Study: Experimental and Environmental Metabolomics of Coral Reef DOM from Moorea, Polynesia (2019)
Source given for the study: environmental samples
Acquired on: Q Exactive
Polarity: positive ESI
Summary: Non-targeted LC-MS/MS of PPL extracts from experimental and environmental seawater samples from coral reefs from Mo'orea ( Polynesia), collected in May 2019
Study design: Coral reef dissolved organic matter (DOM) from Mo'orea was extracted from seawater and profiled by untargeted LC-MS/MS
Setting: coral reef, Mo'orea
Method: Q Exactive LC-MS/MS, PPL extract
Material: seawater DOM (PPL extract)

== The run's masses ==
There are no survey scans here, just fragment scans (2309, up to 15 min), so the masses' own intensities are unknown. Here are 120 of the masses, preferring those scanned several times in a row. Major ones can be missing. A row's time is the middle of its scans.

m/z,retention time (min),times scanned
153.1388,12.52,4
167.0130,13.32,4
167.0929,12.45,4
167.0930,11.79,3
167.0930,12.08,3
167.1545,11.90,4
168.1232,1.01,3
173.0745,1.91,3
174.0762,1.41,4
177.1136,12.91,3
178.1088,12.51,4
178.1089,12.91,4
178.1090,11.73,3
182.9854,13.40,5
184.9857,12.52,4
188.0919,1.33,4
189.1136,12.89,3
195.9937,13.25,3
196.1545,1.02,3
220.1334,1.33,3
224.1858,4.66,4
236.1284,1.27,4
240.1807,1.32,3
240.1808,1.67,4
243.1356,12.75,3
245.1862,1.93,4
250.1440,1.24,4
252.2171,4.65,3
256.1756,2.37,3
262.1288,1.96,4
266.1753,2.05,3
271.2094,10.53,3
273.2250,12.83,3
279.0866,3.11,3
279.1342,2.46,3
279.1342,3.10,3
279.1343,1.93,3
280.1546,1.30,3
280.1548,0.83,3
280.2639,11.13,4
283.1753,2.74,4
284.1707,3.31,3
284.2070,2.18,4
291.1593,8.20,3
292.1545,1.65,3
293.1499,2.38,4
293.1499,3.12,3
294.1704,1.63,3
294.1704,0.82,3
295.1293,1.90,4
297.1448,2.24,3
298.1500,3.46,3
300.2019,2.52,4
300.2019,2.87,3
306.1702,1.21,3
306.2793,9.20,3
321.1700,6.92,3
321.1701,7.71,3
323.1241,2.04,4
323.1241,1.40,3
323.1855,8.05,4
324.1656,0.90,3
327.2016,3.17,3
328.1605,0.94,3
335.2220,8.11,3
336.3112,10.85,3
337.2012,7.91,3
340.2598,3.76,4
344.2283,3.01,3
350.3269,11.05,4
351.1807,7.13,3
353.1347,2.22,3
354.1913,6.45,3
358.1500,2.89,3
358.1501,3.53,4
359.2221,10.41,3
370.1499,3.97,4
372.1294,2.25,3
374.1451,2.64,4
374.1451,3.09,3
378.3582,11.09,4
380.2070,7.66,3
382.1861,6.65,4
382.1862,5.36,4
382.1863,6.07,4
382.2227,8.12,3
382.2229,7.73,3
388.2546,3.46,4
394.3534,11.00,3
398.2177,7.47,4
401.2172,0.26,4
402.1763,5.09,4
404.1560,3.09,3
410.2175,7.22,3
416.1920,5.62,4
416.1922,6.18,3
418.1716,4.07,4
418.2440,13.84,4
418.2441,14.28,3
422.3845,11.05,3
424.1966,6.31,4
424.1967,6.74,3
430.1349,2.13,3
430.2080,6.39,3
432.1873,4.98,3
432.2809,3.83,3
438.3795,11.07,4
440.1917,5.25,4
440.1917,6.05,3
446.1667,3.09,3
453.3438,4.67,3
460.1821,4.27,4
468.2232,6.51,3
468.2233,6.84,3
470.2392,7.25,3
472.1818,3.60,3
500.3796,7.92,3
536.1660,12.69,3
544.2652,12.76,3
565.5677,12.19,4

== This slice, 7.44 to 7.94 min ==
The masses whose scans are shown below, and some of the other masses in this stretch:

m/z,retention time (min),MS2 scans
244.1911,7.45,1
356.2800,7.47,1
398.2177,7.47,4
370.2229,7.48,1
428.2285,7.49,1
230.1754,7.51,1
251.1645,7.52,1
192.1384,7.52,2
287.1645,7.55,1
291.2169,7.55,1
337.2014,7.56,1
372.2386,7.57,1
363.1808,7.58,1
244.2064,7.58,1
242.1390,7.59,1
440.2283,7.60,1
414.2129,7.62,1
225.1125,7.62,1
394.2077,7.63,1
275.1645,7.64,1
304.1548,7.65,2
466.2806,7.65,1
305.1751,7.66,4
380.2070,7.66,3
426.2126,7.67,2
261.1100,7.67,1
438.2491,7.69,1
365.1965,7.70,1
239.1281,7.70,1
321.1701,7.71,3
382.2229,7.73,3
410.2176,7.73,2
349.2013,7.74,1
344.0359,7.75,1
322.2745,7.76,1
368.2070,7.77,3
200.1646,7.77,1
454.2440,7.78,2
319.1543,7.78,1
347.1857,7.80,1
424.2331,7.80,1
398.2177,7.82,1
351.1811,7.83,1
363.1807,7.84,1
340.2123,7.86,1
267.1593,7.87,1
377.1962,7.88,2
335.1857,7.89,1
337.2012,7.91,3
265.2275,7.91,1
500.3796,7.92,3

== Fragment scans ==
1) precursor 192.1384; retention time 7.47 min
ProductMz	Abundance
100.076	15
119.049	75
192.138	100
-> DEET, CCN(CC)C(=O)c1cccc(C)c1; C12H17NO, [M+H]+. No standard was run.
Ranked candidates for C12H17NO [M+H]+:
  DEET, CCN(CC)C(=O)c1cccc(C)c1 (94%)
  other (6%)
Annotated peaks:
  192.138 = C12H18NO+ (precursor)
  119.049 = C8H7O+ loss of C4H11N
  100.076 = C5H10NO+ loss of C7H8

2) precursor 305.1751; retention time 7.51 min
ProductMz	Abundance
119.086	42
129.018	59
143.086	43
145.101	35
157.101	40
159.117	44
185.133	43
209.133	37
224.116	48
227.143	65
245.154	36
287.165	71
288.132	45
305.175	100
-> Ion formula C18H25O4+; adduct and structure open.
Annotated peaks:
  305.175 = C18H25O4+ (precursor)
  287.165 = C18H23O3+ loss of H2O
  245.154 = C16H21O2+ loss of C2H4O2
  227.143 = C16H19O+ loss of C2H6O3
  209.133 = C16H17+
  185.133 = C14H17+
  159.117 = C12H15+
  157.101 = C12H13+
  145.101 = C11H13+
  143.086 = C11H11+
  129.018 = C5H5O4+
  119.086 = C9H11+

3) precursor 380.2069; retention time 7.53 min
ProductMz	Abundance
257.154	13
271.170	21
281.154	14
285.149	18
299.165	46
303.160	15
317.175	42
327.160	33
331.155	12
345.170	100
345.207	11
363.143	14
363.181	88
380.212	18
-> C20H30NO6+; most likely C20H26O6 as [M+NH4]+. No structure assigned.
Annotated peaks:
  363.181 = C20H27O6+ loss of NH3
  345.170 = C20H25O5+ loss of H2O + NH3
  331.155 = C19H23O5+
  327.160 = C20H23O4+ loss of 2 H2O + NH3
  317.175 = C19H25O4+ loss of CH5NO2
  303.160 = C18H23O4+ loss of C2H7NO2
  299.165 = C19H23O3+
  285.149 = C18H21O3+
  281.154 = C19H21O2+
  271.170 = C18H23O2+
  257.154 = C17H21O2+

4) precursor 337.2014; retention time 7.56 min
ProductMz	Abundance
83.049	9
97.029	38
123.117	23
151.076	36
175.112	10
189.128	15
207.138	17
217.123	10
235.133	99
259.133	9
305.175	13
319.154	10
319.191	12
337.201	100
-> Ion formula C19H29O5+; adduct and structure open.
Annotated peaks:
  337.201 = C19H29O5+ (precursor)
  319.191 = C19H27O4+ loss of H2O
  305.175 = C18H25O4+ loss of CH4O
  259.133 = C16H19O3+
  235.133 = C14H19O3+
  217.123 = C14H17O2+
  207.138 = C13H19O2+
  189.128 = C13H17O+
  175.112 = C12H15O+
  151.076 = C9H11O2+
  123.117 = C9H15+
  97.029 = C5H5O2+
  83.049 = C5H7O+

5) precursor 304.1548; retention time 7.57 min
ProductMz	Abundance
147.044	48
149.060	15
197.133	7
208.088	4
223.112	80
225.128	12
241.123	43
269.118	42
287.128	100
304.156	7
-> C17H22NO4+; most likely C17H18O4 as [M+NH4]+. No structure assigned.
Annotated peaks:
  304.156 = C17H22NO4+ (precursor)
  287.128 = C17H19O4+ loss of NH3
  269.118 = C17H17O3+ loss of H2O + NH3
  241.123 = C16H17O2+ loss of CH5NO2
  225.128 = C16H17O+ loss of CH5NO3
  223.112 = C16H15O+
  197.133 = C15H17+
  149.060 = C9H9O2+
  147.044 = C9H7O2+

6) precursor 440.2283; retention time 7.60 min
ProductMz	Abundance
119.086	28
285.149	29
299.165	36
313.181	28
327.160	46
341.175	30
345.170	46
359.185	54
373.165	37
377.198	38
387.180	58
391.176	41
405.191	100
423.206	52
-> C22H34NO8+; most likely C22H30O8 as [M+NH4]+. No structure assigned.
Annotated peaks:
  405.191 = C22H29O7+ loss of H2O + NH3
  391.176 = C21H27O7+
  387.180 = C22H27O6+ loss of 2 H2O + NH3
  373.165 = C21H25O6+
  359.185 = C21H27O5+
  345.170 = C20H25O5+
  341.175 = C21H25O4+
  327.160 = C20H23O4+
  313.181 = C20H25O3+
  299.165 = C19H23O3+
  119.086 = C9H11+

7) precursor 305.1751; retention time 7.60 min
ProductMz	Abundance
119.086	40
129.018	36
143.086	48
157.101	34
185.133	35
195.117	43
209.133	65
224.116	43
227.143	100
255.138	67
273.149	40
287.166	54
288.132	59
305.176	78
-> Ion formula C18H25O4+; adduct and structure open.
Annotated peaks:
  305.176 = C18H25O4+ (precursor)
  273.149 = C17H21O3+ loss of CH4O
  255.138 = C17H19O2+
  227.143 = C16H19O+ loss of C2H6O3
  209.133 = C16H17+
  195.117 = C15H15+
  185.133 = C14H17+
  157.101 = C12H13+
  143.086 = C11H11+
  129.018 = C5H5O4+
  119.086 = C9H11+

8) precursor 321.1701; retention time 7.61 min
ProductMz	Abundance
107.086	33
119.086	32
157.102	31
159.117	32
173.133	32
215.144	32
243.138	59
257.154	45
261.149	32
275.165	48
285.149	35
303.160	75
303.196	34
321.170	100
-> Ion formula C18H25O5+; adduct and structure open.
Annotated peaks:
  321.170 = C18H25O5+ (precursor)
  303.160 = C18H23O4+ loss of H2O
  285.149 = C18H21O3+ loss of 2 H2O
  275.165 = C17H23O3+ loss of CH2O2
  261.149 = C16H21O3+ loss of C2H4O2
  257.154 = C17H21O2+ loss of CH2O2 + H2O
  243.138 = C16H19O2+ loss of C2H6O3
  215.144 = C15H19O+
  173.133 = C13H17+
  159.117 = C12H15+
  157.102 = C12H13+
  119.086 = C9H11+
  107.086 = C8H11+

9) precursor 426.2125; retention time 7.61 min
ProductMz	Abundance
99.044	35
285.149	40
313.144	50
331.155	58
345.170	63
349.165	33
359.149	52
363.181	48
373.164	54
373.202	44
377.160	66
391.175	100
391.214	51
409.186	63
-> C21H32NO8+; most likely C21H28O8 as [M+NH4]+. No structure assigned.
Annotated peaks:
  409.186 = C21H29O8+ loss of NH3
  391.175 = C21H27O7+ loss of H2O + NH3
  377.160 = C20H25O7+
  373.164 = C21H25O6+ loss of 2 H2O + NH3
  363.181 = C20H27O6+ loss of CH5NO2
  359.149 = C20H23O6+
  349.165 = C19H25O6+ loss of C2H7NO2
  345.170 = C20H25O5+
  331.155 = C19H23O5+
  313.144 = C19H21O4+
  285.149 = C18H21O3+
  99.044 = C5H7O2+

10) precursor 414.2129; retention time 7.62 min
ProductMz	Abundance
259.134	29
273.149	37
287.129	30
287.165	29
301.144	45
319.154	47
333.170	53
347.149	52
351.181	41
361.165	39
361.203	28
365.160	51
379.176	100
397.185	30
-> C20H32NO8+; most likely C20H28O8 as [M+NH4]+. No structure assigned.
Annotated peaks:
  379.176 = C20H27O7+ loss of H2O + NH3
  365.160 = C19H25O7+
  361.165 = C20H25O6+ loss of 2 H2O + NH3
  351.181 = C19H27O6+ loss of CH5NO2
  347.149 = C19H23O6+
  333.170 = C19H25O5+
  319.154 = C18H23O5+
  301.144 = C18H21O4+
  287.165 = C18H23O3+
  287.129 = C17H19O4+
  273.149 = C17H21O3+

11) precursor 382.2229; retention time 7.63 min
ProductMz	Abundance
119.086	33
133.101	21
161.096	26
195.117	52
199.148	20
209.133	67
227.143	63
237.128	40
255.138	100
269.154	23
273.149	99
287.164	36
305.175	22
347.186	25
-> C20H32NO6+; most likely C20H28O6 as [M+NH4]+. No structure assigned.
Annotated peaks:
  347.186 = C20H27O5+ loss of H2O + NH3
  305.175 = C18H25O4+ loss of C2H7NO2
  287.164 = C18H23O3+
  273.149 = C17H21O3+
  269.154 = C18H21O2+
  255.138 = C17H19O2+
  237.128 = C17H17O+
  209.133 = C16H17+
  199.148 = C15H19+
  195.117 = C15H15+
  161.096 = C11H13O+
  133.101 = C10H13+
  119.086 = C9H11+

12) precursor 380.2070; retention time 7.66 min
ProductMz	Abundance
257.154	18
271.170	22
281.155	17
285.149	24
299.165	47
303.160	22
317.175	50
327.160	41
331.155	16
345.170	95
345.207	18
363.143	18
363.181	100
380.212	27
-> C20H30NO6+; most likely C20H26O6 as [M+NH4]+. No structure assigned.
Annotated peaks:
  363.181 = C20H27O6+ loss of NH3
  345.170 = C20H25O5+ loss of H2O + NH3
  331.155 = C19H23O5+
  327.160 = C20H23O4+ loss of 2 H2O + NH3
  317.175 = C19H25O4+ loss of CH5NO2
  303.160 = C18H23O4+ loss of C2H7NO2
  299.165 = C19H23O3+
  285.149 = C18H21O3+
  281.155 = C19H21O2+
  271.170 = C18H23O2+
  257.154 = C17H21O2+

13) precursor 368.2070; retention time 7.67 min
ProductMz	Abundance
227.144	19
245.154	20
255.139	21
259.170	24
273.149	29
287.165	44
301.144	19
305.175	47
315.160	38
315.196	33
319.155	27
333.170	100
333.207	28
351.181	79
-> C19H30NO6+; most likely C19H26O6 as [M+NH4]+. No structure assigned.
Annotated peaks:
  351.181 = C19H27O6+ loss of NH3
  333.170 = C19H25O5+ loss of H2O + NH3
  319.155 = C18H23O5+
  315.160 = C19H23O4+ loss of 2 H2O + NH3
  305.175 = C18H25O4+ loss of CH5NO2
  301.144 = C18H21O4+
  287.165 = C18H23O3+
  273.149 = C17H21O3+
  259.170 = C17H23O2+
  255.139 = C17H19O2+
  245.154 = C16H21O2+
  227.144 = C16H19O+

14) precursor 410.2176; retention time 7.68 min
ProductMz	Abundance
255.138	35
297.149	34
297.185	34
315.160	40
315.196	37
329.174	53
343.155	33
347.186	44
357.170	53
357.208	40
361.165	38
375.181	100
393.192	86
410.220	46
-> C21H32NO7+; most likely C21H28O7 as [M+NH4]+. No structure assigned.
Annotated peaks:
  410.220 = C21H32NO7+ (precursor)
  393.192 = C21H29O7+ loss of NH3
  375.181 = C21H27O6+ loss of H2O + NH3
  361.165 = C20H25O6+
  357.170 = C21H25O5+ loss of 2 H2O + NH3
  347.186 = C20H27O5+ loss of CH5NO2
  343.155 = C20H23O5+
  315.196 = C20H27O3+ loss of CH5NO4
  315.160 = C19H23O4+
  297.185 = C20H25O2+
  297.149 = C19H21O3+

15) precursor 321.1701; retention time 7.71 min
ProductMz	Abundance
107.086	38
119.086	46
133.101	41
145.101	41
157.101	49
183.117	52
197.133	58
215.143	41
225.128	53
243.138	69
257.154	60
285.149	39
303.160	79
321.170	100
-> Ion formula C18H25O5+; adduct and structure open.
Annotated peaks:
  321.170 = C18H25O5+ (precursor)
  303.160 = C18H23O4+ loss of H2O
  285.149 = C18H21O3+ loss of 2 H2O
  257.154 = C17H21O2+ loss of CH2O2 + H2O
  243.138 = C16H19O2+ loss of C2H6O3
  225.128 = C16H17O+
  215.143 = C15H19O+
  197.133 = C15H17+
  183.117 = C14H15+
  157.101 = C12H13+
  145.101 = C11H13+
  133.101 = C10H13+
  119.086 = C9H11+
  107.086 = C8H11+

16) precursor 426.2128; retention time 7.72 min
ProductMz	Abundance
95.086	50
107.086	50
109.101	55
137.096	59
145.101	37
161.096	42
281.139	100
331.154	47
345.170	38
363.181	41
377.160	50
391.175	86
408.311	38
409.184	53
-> Ion formula C21H32NO8+; adduct and structure open.
Annotated peaks:
  391.175 = C21H27O7+ loss of H2O + NH3
  377.160 = C20H25O7+
  363.181 = C20H27O6+ loss of CH5NO2
  345.170 = C20H25O5+
  331.154 = C19H23O5+
  281.139 = C15H21O5+
  161.096 = C11H13O+
  145.101 = C11H13+
  137.096 = C9H13O+
  109.101 = C8H13+
  107.086 = C8H11+
  95.086 = C7H11+

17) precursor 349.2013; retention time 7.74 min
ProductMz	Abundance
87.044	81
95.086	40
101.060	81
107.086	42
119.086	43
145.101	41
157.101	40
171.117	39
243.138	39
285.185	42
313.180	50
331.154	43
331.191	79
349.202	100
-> Ion formula C20H29O5+; adduct and structure open.
Annotated peaks:
  349.202 = C20H29O5+ (precursor)
  331.191 = C20H27O4+ loss of H2O
  313.180 = C20H25O3+ loss of 2 H2O
  285.185 = C19H25O2+ loss of CH2O2 + H2O
  243.138 = C16H19O2+
  171.117 = C13H15+
  157.101 = C12H13+
  145.101 = C11H13+
  119.086 = C9H11+
  107.086 = C8H11+
  101.060 = C5H9O2+
  95.086 = C7H11+
  87.044 = C4H7O2+

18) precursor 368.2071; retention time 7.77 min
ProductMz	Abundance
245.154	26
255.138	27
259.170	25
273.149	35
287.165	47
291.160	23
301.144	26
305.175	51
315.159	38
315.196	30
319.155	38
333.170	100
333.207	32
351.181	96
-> C19H30NO6+; most likely C19H26O6 as [M+NH4]+. No structure assigned.
Annotated peaks:
  351.181 = C19H27O6+ loss of NH3
  333.170 = C19H25O5+ loss of H2O + NH3
  319.155 = C18H23O5+
  315.159 = C19H23O4+ loss of 2 H2O + NH3
  305.175 = C18H25O4+ loss of CH5NO2
  301.144 = C18H21O4+
  291.160 = C17H23O4+ loss of C2H7NO2
  287.165 = C18H23O3+
  273.149 = C17H21O3+
  259.170 = C17H23O2+
  255.138 = C17H19O2+
  245.154 = C16H21O2+

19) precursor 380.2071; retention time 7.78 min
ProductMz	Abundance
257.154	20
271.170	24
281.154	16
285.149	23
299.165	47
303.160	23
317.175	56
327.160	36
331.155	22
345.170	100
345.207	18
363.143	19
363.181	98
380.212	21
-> C20H30NO6+; most likely C20H26O6 as [M+NH4]+. No structure assigned.
Annotated peaks:
  363.181 = C20H27O6+ loss of NH3
  345.170 = C20H25O5+ loss of H2O + NH3
  331.155 = C19H23O5+
  327.160 = C20H23O4+ loss of 2 H2O + NH3
  317.175 = C19H25O4+ loss of CH5NO2
  303.160 = C18H23O4+ loss of C2H7NO2
  299.165 = C19H23O3+
  285.149 = C18H21O3+
  281.154 = C19H21O2+
  271.170 = C18H23O2+
  257.154 = C17H21O2+

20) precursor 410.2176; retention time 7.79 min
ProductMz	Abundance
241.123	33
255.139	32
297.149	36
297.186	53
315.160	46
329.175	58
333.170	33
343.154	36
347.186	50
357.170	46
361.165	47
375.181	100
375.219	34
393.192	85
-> C21H32NO7+; most likely C21H28O7 as [M+NH4]+. No structure assigned.
Annotated peaks:
  393.192 = C21H29O7+ loss of NH3
  375.181 = C21H27O6+ loss of H2O + NH3
  361.165 = C20H25O6+
  357.170 = C21H25O5+ loss of 2 H2O + NH3
  347.186 = C20H27O5+ loss of CH5NO2
  343.154 = C20H23O5+
  333.170 = C19H25O5+ loss of C2H7NO2
  329.175 = C20H25O4+
  315.160 = C19H23O4+
  297.186 = C20H25O2+
  297.149 = C19H21O3+

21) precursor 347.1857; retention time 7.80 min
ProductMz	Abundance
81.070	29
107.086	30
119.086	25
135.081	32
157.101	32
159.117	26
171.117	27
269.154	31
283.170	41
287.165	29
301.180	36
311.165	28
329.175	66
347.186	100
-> Elutes with scan 11, and the two masses fit one molecule, C20H28O6, as [M+NH4]+ there and [M+H-H2O]+ here. The ion is then C20H27O5+.
Annotated peaks:
  347.186 = C20H27O5+ (precursor)
  329.175 = C20H25O4+ loss of H2O
  311.165 = C20H23O3+ loss of 2 H2O
  301.180 = C19H25O3+ loss of CH2O2
  287.165 = C18H23O3+ loss of C2H4O2
  283.170 = C19H23O2+ loss of CH2O2 + H2O
  269.154 = C18H21O2+ loss of C2H6O3
  171.117 = C13H15+
  159.117 = C12H15+
  157.101 = C12H13+
  135.081 = C9H11O+
  119.086 = C9H11+
  107.086 = C8H11+
  81.070 = C6H9+

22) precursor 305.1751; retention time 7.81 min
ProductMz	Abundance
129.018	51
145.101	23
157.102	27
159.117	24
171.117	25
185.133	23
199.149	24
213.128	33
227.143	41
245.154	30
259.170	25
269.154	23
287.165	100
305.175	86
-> Ion formula C18H25O4+; adduct and structure open.
Annotated peaks:
  305.175 = C18H25O4+ (precursor)
  287.165 = C18H23O3+ loss of H2O
  269.154 = C18H21O2+ loss of 2 H2O
  259.170 = C17H23O2+ loss of CH2O2
  245.154 = C16H21O2+ loss of C2H4O2
  227.143 = C16H19O+ loss of C2H6O3
  213.128 = C15H17O+ loss of C3H8O3
  199.149 = C15H19+
  185.133 = C14H17+
  171.117 = C13H15+
  159.117 = C12H15+
  157.102 = C12H13+
  145.101 = C11H13+
  129.018 = C5H5O4+

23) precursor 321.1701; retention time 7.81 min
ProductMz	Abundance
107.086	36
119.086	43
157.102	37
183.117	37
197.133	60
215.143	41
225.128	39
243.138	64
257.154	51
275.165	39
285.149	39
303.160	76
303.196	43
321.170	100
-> Ion formula C18H25O5+; adduct and structure open.
Annotated peaks:
  321.170 = C18H25O5+ (precursor)
  303.160 = C18H23O4+ loss of H2O
  285.149 = C18H21O3+ loss of 2 H2O
  275.165 = C17H23O3+ loss of CH2O2
  257.154 = C17H21O2+ loss of CH2O2 + H2O
  243.138 = C16H19O2+ loss of C2H6O3
  225.128 = C16H17O+
  215.143 = C15H19O+
  197.133 = C15H17+
  183.117 = C14H15+
  157.102 = C12H13+
  119.086 = C9H11+
  107.086 = C8H11+

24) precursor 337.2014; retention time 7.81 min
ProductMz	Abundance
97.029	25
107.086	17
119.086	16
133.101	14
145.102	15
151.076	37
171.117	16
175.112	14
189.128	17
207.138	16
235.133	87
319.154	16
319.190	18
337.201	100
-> Ion formula C19H29O5+; adduct and structure open.
Annotated peaks:
  337.201 = C19H29O5+ (precursor)
  319.190 = C19H27O4+ loss of H2O
  235.133 = C14H19O3+
  207.138 = C13H19O2+
  189.128 = C13H17O+
  175.112 = C12H15O+
  171.117 = C13H15+
  151.076 = C9H11O2+
  145.102 = C11H13+
  133.101 = C10H13+
  119.086 = C9H11+
  107.086 = C8H11+
  97.029 = C5H5O2+

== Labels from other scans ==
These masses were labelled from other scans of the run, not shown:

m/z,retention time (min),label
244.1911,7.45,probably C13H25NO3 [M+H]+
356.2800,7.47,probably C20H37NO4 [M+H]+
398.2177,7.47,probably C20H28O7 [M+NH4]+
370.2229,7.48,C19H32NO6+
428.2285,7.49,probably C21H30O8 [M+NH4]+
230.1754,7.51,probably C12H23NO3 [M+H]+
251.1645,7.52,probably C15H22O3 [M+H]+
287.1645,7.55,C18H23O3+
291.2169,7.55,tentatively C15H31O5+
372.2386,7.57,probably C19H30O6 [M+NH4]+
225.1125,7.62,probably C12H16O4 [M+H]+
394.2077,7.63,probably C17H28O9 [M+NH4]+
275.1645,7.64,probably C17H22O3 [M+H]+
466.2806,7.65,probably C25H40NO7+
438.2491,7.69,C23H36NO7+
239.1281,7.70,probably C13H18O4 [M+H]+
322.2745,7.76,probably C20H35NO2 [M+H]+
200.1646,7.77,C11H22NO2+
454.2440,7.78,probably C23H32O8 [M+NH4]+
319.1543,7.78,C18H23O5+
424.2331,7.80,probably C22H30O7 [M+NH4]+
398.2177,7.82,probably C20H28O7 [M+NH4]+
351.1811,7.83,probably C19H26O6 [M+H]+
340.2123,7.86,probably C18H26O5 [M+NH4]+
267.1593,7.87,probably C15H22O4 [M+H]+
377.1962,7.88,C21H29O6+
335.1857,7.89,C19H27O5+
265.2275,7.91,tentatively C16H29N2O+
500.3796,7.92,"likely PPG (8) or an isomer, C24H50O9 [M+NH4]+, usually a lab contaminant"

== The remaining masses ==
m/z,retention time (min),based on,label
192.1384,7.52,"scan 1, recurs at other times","DEET, C12H17NO [M+H]+ (perhaps background, or a peak's tail)"
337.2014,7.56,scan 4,C19H29O5+
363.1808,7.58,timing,probably [M+H]+ of the molecule that gives 380.2070 (C20H26O6)
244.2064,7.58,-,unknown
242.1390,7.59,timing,probably [M+NH4]+ of the molecule that gives 225.1125 (C12H16O4)
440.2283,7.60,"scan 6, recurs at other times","probably C22H30O8 [M+NH4]+ (perhaps background, or a peak's tail)"
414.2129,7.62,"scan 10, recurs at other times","probably C20H28O8 [M+NH4]+ (perhaps background, or a peak's tail)"
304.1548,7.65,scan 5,probably C17H18O4 [M+NH4]+
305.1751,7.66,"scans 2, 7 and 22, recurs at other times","C18H25O4+ (perhaps background, or a peak's tail)"
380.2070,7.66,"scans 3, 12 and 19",probably C20H26O6 [M+NH4]+
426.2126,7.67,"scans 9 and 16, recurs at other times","probably C21H28O8 [M+NH4]+ (perhaps background, or a peak's tail)"
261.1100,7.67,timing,probably [M+Na]+ of the molecule that gives 239.1281 (C13H18O4)
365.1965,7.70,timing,probably [M+H]+ of the molecule that gives 382.2229 (C20H28O6)
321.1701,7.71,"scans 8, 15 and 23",C18H25O5+
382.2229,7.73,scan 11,probably C20H28O6 [M+NH4]+
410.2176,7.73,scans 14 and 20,probably C21H28O7 [M+NH4]+
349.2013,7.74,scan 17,C20H29O5+
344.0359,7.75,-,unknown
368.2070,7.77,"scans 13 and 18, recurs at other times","probably C19H26O6 [M+NH4]+ (perhaps background, or a peak's tail)"
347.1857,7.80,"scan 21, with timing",probably [M+H-H2O]+ of the molecule that gives 382.2229 (C20H28O6)
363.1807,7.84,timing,probably [M+H-H2O]+ of the molecule that gives 398.2177 (C20H28O7)
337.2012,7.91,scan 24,C19H29O5+

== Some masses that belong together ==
- At 7.62 min, 2 masses probably come from one molecule, C12H16O4: 225.1125 [M+H]+ and 242.1390 [M+NH4]+.
- At 7.66 min, 2 masses probably come from one molecule, C20H26O6: 380.2070 [M+NH4]+ and 363.1808 [M+H]+.
- At 7.70 min, 2 masses probably come from one molecule, C13H18O4: 239.1281 [M+H]+ and 261.1100 [M+Na]+.
- At 7.73 min, 3 masses probably come from one molecule, C20H28O6: 382.2229 [M+NH4]+, 365.1965 [M+H]+ and 347.1857 [M+H-H2O]+.
- At 7.82 min, 2 masses probably come from one molecule, C20H28O7: 398.2177 [M+NH4]+ and 363.1807 [M+H-H2O]+.